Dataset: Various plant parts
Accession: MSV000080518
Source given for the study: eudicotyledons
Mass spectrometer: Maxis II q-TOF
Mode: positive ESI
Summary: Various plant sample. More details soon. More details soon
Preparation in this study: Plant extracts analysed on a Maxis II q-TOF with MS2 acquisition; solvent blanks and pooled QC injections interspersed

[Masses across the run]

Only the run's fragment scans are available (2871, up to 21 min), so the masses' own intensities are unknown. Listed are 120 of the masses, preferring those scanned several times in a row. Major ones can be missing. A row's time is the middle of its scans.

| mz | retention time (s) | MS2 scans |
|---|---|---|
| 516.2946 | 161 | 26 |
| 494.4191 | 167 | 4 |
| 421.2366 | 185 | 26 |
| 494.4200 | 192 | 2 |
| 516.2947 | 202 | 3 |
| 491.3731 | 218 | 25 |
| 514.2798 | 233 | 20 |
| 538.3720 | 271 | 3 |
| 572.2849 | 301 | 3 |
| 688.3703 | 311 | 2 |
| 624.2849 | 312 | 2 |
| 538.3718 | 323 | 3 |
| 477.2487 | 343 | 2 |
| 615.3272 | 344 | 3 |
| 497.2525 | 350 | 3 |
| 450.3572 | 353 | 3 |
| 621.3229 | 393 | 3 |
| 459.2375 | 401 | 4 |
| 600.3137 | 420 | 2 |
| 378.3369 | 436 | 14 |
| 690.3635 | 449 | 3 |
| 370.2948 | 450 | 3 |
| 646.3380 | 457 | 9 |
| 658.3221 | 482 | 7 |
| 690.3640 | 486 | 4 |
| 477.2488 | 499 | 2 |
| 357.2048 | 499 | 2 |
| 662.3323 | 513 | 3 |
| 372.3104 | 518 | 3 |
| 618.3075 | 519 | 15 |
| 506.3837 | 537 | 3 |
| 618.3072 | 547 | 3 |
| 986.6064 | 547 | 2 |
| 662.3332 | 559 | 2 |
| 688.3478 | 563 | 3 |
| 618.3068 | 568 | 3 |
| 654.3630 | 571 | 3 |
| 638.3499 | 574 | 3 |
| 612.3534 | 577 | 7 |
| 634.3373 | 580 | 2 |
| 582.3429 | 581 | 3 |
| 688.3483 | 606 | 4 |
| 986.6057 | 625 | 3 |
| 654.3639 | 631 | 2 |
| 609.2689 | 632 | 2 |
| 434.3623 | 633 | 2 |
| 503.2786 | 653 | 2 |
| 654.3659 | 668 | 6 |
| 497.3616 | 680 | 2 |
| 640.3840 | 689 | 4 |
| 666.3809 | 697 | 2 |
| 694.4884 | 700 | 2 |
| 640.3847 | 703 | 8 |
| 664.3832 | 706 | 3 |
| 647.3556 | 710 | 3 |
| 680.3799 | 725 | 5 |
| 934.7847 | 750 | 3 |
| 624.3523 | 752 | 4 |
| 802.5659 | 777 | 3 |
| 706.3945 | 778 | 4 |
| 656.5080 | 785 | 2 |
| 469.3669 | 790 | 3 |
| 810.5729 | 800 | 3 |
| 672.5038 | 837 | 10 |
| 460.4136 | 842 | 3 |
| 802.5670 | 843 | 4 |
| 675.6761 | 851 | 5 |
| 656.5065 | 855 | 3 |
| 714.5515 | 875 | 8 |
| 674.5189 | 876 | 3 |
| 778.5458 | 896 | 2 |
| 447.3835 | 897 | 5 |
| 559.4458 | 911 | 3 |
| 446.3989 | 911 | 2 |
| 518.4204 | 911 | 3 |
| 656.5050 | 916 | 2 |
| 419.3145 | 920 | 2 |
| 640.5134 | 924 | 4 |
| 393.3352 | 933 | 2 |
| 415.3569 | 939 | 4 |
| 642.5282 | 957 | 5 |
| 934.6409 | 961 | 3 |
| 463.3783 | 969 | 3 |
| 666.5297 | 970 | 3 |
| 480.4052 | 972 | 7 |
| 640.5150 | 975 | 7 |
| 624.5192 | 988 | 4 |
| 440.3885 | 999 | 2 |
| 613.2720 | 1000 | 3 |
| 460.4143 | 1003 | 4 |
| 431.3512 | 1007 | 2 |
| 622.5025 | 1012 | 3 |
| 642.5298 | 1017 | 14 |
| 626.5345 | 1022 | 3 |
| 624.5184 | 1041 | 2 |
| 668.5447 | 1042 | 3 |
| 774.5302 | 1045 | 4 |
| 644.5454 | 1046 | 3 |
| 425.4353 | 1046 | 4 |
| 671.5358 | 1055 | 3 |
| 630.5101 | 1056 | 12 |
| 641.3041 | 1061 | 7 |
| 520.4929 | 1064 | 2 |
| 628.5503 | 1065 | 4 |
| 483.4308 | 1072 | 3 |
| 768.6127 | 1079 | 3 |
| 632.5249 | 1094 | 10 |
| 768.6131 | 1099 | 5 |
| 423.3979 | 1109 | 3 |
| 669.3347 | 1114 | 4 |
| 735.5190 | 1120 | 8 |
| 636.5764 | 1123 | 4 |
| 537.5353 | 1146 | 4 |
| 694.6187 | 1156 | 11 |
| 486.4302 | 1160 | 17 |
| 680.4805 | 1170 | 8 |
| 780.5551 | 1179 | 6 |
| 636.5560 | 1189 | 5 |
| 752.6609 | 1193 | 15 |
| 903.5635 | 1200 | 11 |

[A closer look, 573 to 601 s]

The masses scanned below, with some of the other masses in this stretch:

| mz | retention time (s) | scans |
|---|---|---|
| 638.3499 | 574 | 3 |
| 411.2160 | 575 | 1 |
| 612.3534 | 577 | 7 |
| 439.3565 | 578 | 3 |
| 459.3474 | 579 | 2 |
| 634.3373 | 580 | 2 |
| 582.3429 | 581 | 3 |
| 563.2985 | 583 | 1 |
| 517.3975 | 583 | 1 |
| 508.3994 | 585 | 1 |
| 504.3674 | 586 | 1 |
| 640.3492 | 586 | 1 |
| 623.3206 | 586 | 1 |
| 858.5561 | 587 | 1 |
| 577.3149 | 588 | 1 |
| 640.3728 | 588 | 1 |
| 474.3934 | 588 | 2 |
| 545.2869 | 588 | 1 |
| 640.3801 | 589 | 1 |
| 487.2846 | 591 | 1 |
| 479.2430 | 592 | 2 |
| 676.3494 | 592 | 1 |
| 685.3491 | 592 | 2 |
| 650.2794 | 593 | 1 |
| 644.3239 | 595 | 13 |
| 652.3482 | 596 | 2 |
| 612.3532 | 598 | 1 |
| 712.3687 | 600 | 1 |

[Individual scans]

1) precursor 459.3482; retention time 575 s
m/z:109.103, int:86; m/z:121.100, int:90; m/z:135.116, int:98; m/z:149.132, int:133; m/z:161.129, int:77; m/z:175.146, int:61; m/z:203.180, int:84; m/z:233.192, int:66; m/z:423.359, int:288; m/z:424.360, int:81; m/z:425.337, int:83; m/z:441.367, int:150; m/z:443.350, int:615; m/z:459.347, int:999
Tentative composition C29H47O4+. This scan alone may not settle the call.

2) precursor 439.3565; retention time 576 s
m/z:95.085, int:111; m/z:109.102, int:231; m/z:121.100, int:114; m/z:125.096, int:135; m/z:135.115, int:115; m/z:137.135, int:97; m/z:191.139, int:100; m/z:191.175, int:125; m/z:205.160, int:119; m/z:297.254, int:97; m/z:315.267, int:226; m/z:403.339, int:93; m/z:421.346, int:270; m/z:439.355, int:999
Composition C30H47O2+; not identified further.

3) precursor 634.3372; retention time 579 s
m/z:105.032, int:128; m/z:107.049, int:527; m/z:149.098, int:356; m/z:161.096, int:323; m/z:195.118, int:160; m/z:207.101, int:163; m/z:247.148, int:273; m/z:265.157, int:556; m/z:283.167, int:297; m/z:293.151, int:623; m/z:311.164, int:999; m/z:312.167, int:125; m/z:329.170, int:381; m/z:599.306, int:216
Fragments with one fitting formula: 107.049 C7H7O+. No formula scored well. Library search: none.

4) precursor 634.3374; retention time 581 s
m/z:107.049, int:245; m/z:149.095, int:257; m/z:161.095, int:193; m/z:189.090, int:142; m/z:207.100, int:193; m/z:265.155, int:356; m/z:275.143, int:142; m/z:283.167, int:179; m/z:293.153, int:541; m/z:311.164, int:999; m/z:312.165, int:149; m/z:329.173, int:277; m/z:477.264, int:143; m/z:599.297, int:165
Precursor loses H2O + NH3 to 599.297. No formula scored well. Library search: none.

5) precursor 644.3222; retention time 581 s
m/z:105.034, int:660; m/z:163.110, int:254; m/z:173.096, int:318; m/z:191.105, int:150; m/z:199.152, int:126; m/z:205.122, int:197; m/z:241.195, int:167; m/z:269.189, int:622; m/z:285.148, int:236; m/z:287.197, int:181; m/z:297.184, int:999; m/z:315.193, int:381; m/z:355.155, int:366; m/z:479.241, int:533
C38H46NO8+; most likely C38H42O8 as [M+NH4]+. No structure assigned. Confidence 0.79.
Fragment ions:
479.241 C29H35O6+
355.155 C21H23O5+
315.193 C20H27O3+
297.184 C20H25O2+
285.148 C18H21O3+
269.189 C19H25O+
241.195 C18H25+
205.122 C13H17O2+
191.105 C12H15O2+
173.096 C12H13O+
163.110 C11H15O+
105.034 C7H5O+

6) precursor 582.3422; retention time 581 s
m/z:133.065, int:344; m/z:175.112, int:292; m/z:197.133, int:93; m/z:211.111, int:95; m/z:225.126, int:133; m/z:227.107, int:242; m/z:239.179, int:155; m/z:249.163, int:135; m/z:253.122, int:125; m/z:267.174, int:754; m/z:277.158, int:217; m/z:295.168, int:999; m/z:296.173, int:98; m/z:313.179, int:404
C34H48NO7+; most likely C34H44O7 as [M+NH4]+. No structure assigned. Confidence 0.96.
Fragment ions:
313.179 C20H25O3+
295.168 C20H23O2+
277.158 C20H21O+
267.174 C19H23O+
253.122 C17H17O2+
249.163 C19H21+
239.179 C18H23+
227.107 C15H15O2+
225.126 C16H17O+
211.111 C15H15O+
197.133 C15H17+
175.112 C12H15O+
133.065 C9H9O+

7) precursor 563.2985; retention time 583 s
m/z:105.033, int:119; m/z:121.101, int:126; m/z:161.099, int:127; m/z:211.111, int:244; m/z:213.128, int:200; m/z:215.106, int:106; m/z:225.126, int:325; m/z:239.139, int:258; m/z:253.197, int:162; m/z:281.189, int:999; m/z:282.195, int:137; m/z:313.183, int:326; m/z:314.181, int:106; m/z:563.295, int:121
Tentative composition C34H43O7+. Confidence 0.59.
Fragment ions:
563.295 precursor
281.189 C20H25O+
225.126 C16H17O+
215.106 C14H15O2+
211.111 C15H15O+
105.033 C7H5O+

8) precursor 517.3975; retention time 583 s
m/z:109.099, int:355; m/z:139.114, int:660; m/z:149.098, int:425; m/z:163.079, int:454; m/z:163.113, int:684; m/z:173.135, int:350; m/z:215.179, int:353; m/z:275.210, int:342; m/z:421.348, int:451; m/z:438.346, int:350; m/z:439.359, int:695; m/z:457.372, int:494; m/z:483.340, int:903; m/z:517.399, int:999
No formula scored well. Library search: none.

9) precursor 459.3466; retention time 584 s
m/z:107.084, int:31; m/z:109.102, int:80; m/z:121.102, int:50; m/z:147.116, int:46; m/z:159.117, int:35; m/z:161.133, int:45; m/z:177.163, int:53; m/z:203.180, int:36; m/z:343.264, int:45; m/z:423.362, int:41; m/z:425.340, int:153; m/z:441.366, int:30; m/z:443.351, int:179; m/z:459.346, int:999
Tentative composition C29H47O4+.

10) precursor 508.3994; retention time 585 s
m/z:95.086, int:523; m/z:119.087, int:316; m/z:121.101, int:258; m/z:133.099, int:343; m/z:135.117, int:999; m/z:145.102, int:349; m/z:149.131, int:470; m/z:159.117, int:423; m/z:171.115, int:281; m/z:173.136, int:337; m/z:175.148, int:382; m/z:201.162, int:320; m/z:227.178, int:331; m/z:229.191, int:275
Tentative composition C30H54NO5+. Confidence 0.79.
Fragment ions:
227.178 C17H23+
201.162 C15H21+
175.148 C13H19+
159.117 C12H15+
145.102 C11H13+
135.117 C10H15+
95.086 C7H11+

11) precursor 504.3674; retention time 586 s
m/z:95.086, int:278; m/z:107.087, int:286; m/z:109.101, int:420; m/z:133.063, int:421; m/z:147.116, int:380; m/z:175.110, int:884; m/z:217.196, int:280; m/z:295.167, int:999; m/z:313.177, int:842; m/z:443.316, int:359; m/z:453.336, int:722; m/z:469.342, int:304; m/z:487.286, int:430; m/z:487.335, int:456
Tentative composition C30H50NO5+. This scan alone may not settle the call.

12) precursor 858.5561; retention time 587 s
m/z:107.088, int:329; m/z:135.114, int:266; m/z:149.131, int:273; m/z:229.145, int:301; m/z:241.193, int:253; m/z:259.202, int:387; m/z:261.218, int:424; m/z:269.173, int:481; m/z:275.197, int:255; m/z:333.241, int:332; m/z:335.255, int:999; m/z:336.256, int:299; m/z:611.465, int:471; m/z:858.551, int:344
Fragments with one fitting formula: 149.131 C11H17+. No formula scored well. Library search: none.

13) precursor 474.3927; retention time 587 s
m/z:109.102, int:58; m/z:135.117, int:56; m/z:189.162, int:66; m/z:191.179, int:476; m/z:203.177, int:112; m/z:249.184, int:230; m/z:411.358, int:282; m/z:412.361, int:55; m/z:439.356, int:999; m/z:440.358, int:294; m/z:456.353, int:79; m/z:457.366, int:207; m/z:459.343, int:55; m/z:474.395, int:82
C30H52NO3+; most likely C30H48O3 as [M+NH4]+. No structure assigned. Confidence 0.95.
Fragment ions:
474.395 precursor
457.366 C30H49O3+ loss of NH3
439.356 C30H47O2+ loss of H2O + NH3
411.358 C29H47O+ loss of CH5NO2
249.184 C16H25O2+
191.179 C14H23+
135.117 C10H15+

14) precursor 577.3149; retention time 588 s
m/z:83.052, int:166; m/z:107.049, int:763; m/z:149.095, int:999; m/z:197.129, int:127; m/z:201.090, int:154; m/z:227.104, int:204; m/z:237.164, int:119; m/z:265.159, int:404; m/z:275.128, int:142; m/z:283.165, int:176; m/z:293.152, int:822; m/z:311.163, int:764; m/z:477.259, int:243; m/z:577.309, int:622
Candidate ion formulas, none certain: C30H50NaO7S+, score 0.17. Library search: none.

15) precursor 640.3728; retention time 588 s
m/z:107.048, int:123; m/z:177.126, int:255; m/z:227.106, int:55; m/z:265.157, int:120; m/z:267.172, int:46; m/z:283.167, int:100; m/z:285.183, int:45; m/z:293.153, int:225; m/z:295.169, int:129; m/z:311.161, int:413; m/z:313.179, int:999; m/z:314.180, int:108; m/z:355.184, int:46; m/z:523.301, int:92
Candidate ion formulas, none certain: C30H60NO9P2+, score 0.08. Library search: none.

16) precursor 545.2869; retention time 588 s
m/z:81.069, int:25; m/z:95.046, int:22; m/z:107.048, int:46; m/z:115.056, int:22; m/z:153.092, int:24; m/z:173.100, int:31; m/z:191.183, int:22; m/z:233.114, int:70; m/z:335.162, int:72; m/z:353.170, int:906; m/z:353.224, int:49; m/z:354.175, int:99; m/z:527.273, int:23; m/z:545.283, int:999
Tentative composition C32H42NaO6+. Confidence 0.54.
Fragment ions:
545.283 precursor
353.170 C20H26NaO4+
233.114 C12H18NaO3+
107.048 C7H7O+

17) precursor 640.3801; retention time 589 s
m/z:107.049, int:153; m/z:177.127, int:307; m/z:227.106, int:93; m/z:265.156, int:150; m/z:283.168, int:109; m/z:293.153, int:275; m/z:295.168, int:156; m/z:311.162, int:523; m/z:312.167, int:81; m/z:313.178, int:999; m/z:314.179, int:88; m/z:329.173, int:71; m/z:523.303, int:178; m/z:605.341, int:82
Fragments with one fitting formula: 107.049 C7H7O+. Candidate ion formulas, none certain: C30H59NO11P+, score 0.15. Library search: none.

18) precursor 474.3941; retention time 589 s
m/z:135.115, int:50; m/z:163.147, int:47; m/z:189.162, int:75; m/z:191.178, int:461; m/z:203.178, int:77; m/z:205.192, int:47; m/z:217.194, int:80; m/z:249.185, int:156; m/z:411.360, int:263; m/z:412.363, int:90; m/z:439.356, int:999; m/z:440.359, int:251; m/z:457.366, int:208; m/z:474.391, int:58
C30H52NO3+; most likely C30H48O3 as [M+NH4]+. No structure assigned. Confidence 0.94.
Fragment ions:
474.391 precursor
457.366 C30H49O3+ loss of NH3
439.356 C30H47O2+ loss of H2O + NH3
411.360 C29H47O+ loss of CH5NO2
249.185 C16H25O2+
217.194 C16H25+
203.178 C15H23+
191.178 C14H23+
163.147 C12H19+

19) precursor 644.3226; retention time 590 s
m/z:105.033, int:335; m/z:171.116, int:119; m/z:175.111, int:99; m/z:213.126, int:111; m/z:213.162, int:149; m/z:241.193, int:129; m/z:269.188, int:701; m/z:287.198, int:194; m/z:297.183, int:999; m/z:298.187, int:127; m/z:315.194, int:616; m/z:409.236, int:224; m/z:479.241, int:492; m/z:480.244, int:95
Level 3: related to the [M+NH4]+ ion of a known compound, CC(=O)OC12CC(C)C(OC(=O)c3ccccc3)C1C=C(C)C(OC(=O)c1ccccc1)CC(=O)C(C)(C)C=CC(C)C2=O, with +C2H2 (+26.0157 Da). That gives C38H42O8 ([M+NH4]+). The link is tentative.
Fragment ions:
479.241 C29H35O6+
409.236 C26H33O4+
315.194 C20H27O3+
297.183 C20H25O2+
287.198 C19H27O2+
269.188 C19H25O+
241.193 C18H25+
213.162 C16H21+
213.126 C15H17O+
175.111 C12H15O+
171.116 C13H15+
105.033 C7H5O+

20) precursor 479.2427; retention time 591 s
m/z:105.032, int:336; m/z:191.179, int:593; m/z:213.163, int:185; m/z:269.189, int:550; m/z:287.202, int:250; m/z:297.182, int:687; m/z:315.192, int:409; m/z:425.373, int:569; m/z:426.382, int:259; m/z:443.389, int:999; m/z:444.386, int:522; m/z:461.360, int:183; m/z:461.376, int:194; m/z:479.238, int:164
Tentative composition C29H35O6+.

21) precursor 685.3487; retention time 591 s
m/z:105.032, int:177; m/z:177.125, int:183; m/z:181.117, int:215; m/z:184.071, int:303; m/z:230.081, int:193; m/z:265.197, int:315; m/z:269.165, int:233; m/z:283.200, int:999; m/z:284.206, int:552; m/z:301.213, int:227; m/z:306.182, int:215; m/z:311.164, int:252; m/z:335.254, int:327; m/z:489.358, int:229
No formula scored well. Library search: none.

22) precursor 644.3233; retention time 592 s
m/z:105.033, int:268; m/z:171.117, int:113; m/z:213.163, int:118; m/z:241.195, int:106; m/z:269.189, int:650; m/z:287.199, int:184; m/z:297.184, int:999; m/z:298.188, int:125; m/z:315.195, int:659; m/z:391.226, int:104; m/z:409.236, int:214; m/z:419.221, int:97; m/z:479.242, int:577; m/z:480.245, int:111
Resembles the [M+NH4]+ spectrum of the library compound (CC(=O)OC12CC(C)C(OC(=O)c3ccccc3)C1C=C(C)C(OC(=O)c1ccccc1)CC(=O)C(C)(C)C=CC(C)C2=O, m/z 618.3061); the precursor differs by +C2H2. So [M+NH4]+ of C38H42O8. The scaffold is a hypothesis.
Fragment ions:
479.242 C29H35O6+
419.221 C27H31O4+
409.236 C26H33O4+
391.226 C26H31O3+
315.195 C20H27O3+
297.184 C20H25O2+
287.199 C19H27O2+
269.189 C19H25O+
241.195 C18H25+
213.163 C16H21+
171.117 C13H15+
105.033 C7H5O+

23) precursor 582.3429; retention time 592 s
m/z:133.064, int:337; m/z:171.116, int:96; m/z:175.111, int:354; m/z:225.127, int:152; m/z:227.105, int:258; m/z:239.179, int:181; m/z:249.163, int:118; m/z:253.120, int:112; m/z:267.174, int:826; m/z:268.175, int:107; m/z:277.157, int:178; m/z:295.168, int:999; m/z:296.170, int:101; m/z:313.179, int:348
C34H48NO7+; most likely C34H44O7 as [M+NH4]+. No structure assigned. Confidence 0.96.
Fragment ions:
313.179 C20H25O3+
295.168 C20H23O2+
277.157 C20H21O+
267.174 C19H23O+
253.120 C17H17O2+
249.163 C19H21+
239.179 C18H23+
227.105 C15H15O2+
225.127 C16H17O+
175.111 C12H15O+
171.116 C13H15+
133.064 C9H9O+

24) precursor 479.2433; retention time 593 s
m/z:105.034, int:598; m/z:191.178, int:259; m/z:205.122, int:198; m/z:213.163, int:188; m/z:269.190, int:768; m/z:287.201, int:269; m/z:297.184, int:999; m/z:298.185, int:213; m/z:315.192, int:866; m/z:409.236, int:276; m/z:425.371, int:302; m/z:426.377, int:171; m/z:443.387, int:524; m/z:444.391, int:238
Tentative composition C29H35O6+. Confidence 0.81.
Ranked candidates:
0.13 CC(=O)OC1C(C)=CC23C(=O)C(C=C(C)C(OC(=O)c4ccccc4)C12O)C1C(CC3C)C1(C)C as [M+H]+
0.13 CC(=O)OC12CC(C)C(OC(=O)c3ccccc3)C1C=C(C)C(O)CC(=O)C(C)(C)C=CC(C)C2=O as [M+H-H2O]+
0.74 not listed
Fragment ions:
409.236 C26H33O4+ loss of C3H2O2
315.192 C20H27O3+
297.184 C20H25O2+
287.201 C19H27O2+
269.190 C19H25O+
213.163 C16H21+
205.122 C13H17O2+
191.178 C14H23+
105.034 C7H5O+

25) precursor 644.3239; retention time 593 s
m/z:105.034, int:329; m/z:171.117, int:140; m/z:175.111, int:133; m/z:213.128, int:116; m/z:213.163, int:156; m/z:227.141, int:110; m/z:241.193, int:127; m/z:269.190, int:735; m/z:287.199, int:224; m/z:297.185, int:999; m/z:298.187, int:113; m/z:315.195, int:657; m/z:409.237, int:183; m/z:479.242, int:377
Level 3: related to the [M+NH4]+ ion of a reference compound, CC(=O)OC12CC(C)C(OC(=O)c3ccccc3)C1C=C(C)C(OC(=O)c1ccccc1)CC(=O)C(C)(C)C=CC(C)C2=O, with +C2H2 (+26.0157 Da). Formula C38H42O8, [M+NH4]+. The link is tentative.
Fragment ions:
479.242 C29H35O6+
409.237 C26H33O4+
315.195 C20H27O3+
297.185 C20H25O2+
287.199 C19H27O2+
269.190 C19H25O+
241.193 C18H25+
227.141 C16H19O+
213.163 C16H21+
213.128 C15H17O+
175.111 C12H15O+
171.117 C13H15+
105.034 C7H5O+

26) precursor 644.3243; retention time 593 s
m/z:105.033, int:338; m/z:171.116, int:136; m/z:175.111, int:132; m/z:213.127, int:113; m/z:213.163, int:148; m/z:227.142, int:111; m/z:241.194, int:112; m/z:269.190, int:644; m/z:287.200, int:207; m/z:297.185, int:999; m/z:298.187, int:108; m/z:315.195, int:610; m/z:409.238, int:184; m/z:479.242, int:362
Level 3: related to the [M+NH4]+ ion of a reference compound, CC(=O)OC12CC(C)C(OC(=O)c3ccccc3)C1C=C(C)C(OC(=O)c1ccccc1)CC(=O)C(C)(C)C=CC(C)C2=O, with +C2H2 (+26.0157 Da). Ion C38H46NO8+, neutral C38H42O8. The scaffold is a hypothesis.
Fragment ions:
479.242 C29H35O6+
409.238 C26H33O4+
315.195 C20H27O3+
297.185 C20H25O2+
287.200 C19H27O2+
269.190 C19H25O+
241.194 C18H25+
227.142 C16H19O+
213.163 C16H21+
213.127 C15H17O+
175.111 C12H15O+
171.116 C13H15+
105.033 C7H5O+

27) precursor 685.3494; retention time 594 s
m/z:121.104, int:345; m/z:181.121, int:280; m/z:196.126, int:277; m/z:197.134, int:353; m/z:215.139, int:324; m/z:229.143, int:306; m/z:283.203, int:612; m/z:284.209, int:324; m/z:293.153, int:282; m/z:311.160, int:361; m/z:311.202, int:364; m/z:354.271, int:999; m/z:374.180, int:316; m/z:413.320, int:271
Tentative composition C40H49N2O8+. Another ion of the same compound would help confirm this. Confidence 0.66.
Fragment ions:
413.320 C31H41+
374.180 C17H28NO8+
311.160 C15H23N2O5+
293.153 C20H21O2+
283.203 C20H27O+
229.143 C12H21O4+
215.139 C10H19N2O3+
181.121 C11H17O2+

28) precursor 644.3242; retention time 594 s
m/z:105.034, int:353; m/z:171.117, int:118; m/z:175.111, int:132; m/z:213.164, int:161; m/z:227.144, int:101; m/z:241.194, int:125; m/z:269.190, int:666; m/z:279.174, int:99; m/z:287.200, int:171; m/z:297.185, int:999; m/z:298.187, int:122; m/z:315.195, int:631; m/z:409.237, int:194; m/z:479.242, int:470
Level 3: related to the [M+NH4]+ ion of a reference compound, CC(=O)OC12CC(C)C(OC(=O)c3ccccc3)C1C=C(C)C(OC(=O)c1ccccc1)CC(=O)C(C)(C)C=CC(C)C2=O, with +C2H2 (+26.0157 Da). Likely C38H42O8, observed as [M+NH4]+. The link is tentative.
Fragment ions:
479.242 C29H35O6+
409.237 C26H33O4+
315.195 C20H27O3+
297.185 C20H25O2+
287.200 C19H27O2+
279.174 C20H23O+
269.190 C19H25O+
241.194 C18H25+
227.144 C16H19O+
175.111 C12H15O+
171.117 C13H15+
105.034 C7H5O+

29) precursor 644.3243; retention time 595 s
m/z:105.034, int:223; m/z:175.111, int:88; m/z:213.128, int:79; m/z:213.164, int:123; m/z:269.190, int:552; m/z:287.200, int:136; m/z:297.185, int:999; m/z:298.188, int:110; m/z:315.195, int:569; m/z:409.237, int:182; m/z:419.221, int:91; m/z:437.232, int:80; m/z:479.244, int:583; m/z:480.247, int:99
Tentative composition C38H46NO8+. Confidence 0.80.
Fragment ions:
437.232 C27H33O5+
419.221 C27H31O4+
409.237 C26H33O4+
315.195 C20H27O3+
297.185 C20H25O2+
287.200 C19H27O2+
269.190 C19H25O+
213.164 C16H21+
213.128 C15H17O+
175.111 C12H15O+
105.034 C7H5O+

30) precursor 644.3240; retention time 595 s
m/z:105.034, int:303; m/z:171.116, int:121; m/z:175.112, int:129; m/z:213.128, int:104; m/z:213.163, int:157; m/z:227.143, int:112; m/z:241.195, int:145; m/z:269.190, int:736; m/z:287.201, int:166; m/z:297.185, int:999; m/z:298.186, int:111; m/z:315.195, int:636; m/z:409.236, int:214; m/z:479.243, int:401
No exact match. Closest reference: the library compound, CC(=O)OC12CC(C)C(OC(=O)c3ccccc3)C1C=C(C)C(OC(=O)c1ccccc1)CC(=O)C(C)(C)C=CC(C)C2=O ([M+NH4]+ 618.3061), shifted by +26.0157 (+C2H2). That gives C38H42O8 ([M+NH4]+). The link is tentative.
Fragment ions:
479.243 C29H35O6+
409.236 C26H33O4+
315.195 C20H27O3+
297.185 C20H25O2+
269.190 C19H25O+
241.195 C18H25+
227.143 C16H19O+
213.163 C16H21+
213.128 C15H17O+
175.112 C12H15O+
171.116 C13H15+
105.034 C7H5O+

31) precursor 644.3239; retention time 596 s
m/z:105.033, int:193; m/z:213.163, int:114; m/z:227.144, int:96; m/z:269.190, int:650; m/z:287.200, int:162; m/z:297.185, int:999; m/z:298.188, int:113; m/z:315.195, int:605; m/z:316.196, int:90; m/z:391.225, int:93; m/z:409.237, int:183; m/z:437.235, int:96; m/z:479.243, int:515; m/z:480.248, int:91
C38H46NO8+; most likely C38H42O8 as [M+NH4]+. No structure assigned. Confidence 0.80.
Fragment ions:
479.243 C29H35O6+
409.237 C26H33O4+
391.225 C26H31O3+
315.195 C20H27O3+
297.185 C20H25O2+
287.200 C19H27O2+
269.190 C19H25O+
213.163 C16H21+
105.033 C7H5O+

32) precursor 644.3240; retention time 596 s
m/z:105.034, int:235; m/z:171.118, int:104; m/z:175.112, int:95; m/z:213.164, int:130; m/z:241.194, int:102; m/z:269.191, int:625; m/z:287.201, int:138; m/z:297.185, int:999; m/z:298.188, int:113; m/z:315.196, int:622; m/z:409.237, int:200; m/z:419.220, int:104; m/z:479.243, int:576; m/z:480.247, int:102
C38H46NO8+; most likely C38H42O8 as [M+NH4]+. No structure assigned. Confidence 0.80.
Fragment ions:
479.243 C29H35O6+
419.220 C27H31O4+
409.237 C26H33O4+
315.196 C20H27O3+
297.185 C20H25O2+
287.201 C19H27O2+
241.194 C18H25+
213.164 C16H21+
105.034 C7H5O+

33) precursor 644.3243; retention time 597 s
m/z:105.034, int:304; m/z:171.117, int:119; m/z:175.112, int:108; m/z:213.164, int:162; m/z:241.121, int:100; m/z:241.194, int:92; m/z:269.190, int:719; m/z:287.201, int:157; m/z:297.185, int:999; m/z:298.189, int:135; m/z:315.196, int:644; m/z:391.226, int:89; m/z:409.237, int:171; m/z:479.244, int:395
Tentative composition C38H46NO8+. Confidence 0.80.
Fragment ions:
409.237 C26H33O4+
391.226 C26H31O3+
315.196 C20H27O3+
297.185 C20H25O2+
287.201 C19H27O2+
269.190 C19H25O+
241.194 C18H25+
241.121 C16H17O2+
213.164 C16H21+
175.112 C12H15O+
171.117 C13H15+
105.034 C7H5O+

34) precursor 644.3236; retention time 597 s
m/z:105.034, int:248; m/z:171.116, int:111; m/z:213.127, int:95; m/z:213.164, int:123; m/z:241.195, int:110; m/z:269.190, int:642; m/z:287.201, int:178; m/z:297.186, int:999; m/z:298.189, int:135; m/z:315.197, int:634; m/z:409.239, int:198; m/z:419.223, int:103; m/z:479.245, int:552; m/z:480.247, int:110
Tentative composition C38H46NO8+. Confidence 0.80.
Fragment ions:
479.245 C32H33NO3+•
409.239 C29H31NO+•
315.197 C23H25N+•
297.186 C20H25O2+
287.201 C19H27O2+
269.190 C19H25O+
241.195 C18H25+
213.164 C16H21+
213.127 C15H17O+
171.116 C13H15+
105.034 C7H5O+

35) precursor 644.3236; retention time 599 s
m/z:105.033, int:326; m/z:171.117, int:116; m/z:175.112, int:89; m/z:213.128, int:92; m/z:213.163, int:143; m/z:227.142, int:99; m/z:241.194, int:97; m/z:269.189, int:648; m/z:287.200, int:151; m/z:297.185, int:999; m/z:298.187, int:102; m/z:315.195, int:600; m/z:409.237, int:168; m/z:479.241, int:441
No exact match. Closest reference: a known compound, CC(=O)OC12CC(C)C(OC(=O)c3ccccc3)C1C=C(C)C(OC(=O)c1ccccc1)CC(=O)C(C)(C)C=CC(C)C2=O ([M+NH4]+ 618.3061), shifted by +26.0157 (+C2H2). Likely C38H42O8, observed as [M+NH4]+. Treat the relationship as a lead only.
Fragment ions:
479.241 C29H35O6+
409.237 C26H33O4+
315.195 C20H27O3+
297.185 C20H25O2+
287.200 C19H27O2+
269.189 C19H25O+
241.194 C18H25+
227.142 C16H19O+
213.163 C16H21+
213.128 C15H17O+
175.112 C12H15O+
171.117 C13H15+
105.033 C7H5O+

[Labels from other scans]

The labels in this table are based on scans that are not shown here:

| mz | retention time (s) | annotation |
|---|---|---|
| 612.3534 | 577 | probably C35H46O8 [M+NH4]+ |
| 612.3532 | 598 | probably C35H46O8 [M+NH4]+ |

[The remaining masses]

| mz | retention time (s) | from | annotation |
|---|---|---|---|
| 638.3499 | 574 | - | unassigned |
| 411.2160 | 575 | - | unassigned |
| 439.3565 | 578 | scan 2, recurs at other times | probably C30H47O2+ (perhaps background, or a peak's tail) |
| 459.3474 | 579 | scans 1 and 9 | tentatively C29H47O4+ |
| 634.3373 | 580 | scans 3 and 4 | unassigned |
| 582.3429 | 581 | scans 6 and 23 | probably C34H44O7 [M+NH4]+ |
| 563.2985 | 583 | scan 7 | tentatively C34H43O7+ |
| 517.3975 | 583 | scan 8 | unassigned |
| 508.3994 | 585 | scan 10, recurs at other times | tentatively C30H54NO5+ (perhaps background, or a peak's tail) |
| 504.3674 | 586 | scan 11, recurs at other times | tentatively C30H50NO5+ (perhaps background, or a peak's tail) |
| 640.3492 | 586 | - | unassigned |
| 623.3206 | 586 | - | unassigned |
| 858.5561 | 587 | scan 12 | unassigned |
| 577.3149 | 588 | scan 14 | unassigned |
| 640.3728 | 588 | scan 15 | unassigned |
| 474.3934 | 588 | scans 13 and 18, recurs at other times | probably C30H48O3 [M+NH4]+ (perhaps background, or a peak's tail) |
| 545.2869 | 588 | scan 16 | tentatively C32H42NaO6+ |
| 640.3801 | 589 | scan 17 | unassigned |
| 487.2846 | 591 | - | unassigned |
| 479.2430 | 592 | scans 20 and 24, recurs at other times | tentatively C29H35O6+ (perhaps background, or a peak's tail) |
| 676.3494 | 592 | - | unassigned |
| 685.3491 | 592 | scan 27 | tentatively C40H49N2O8+ |
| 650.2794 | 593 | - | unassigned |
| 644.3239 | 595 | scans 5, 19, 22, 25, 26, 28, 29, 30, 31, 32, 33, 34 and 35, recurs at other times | probably C38H42O8 [M+NH4]+ (perhaps background, or a peak's tail) |
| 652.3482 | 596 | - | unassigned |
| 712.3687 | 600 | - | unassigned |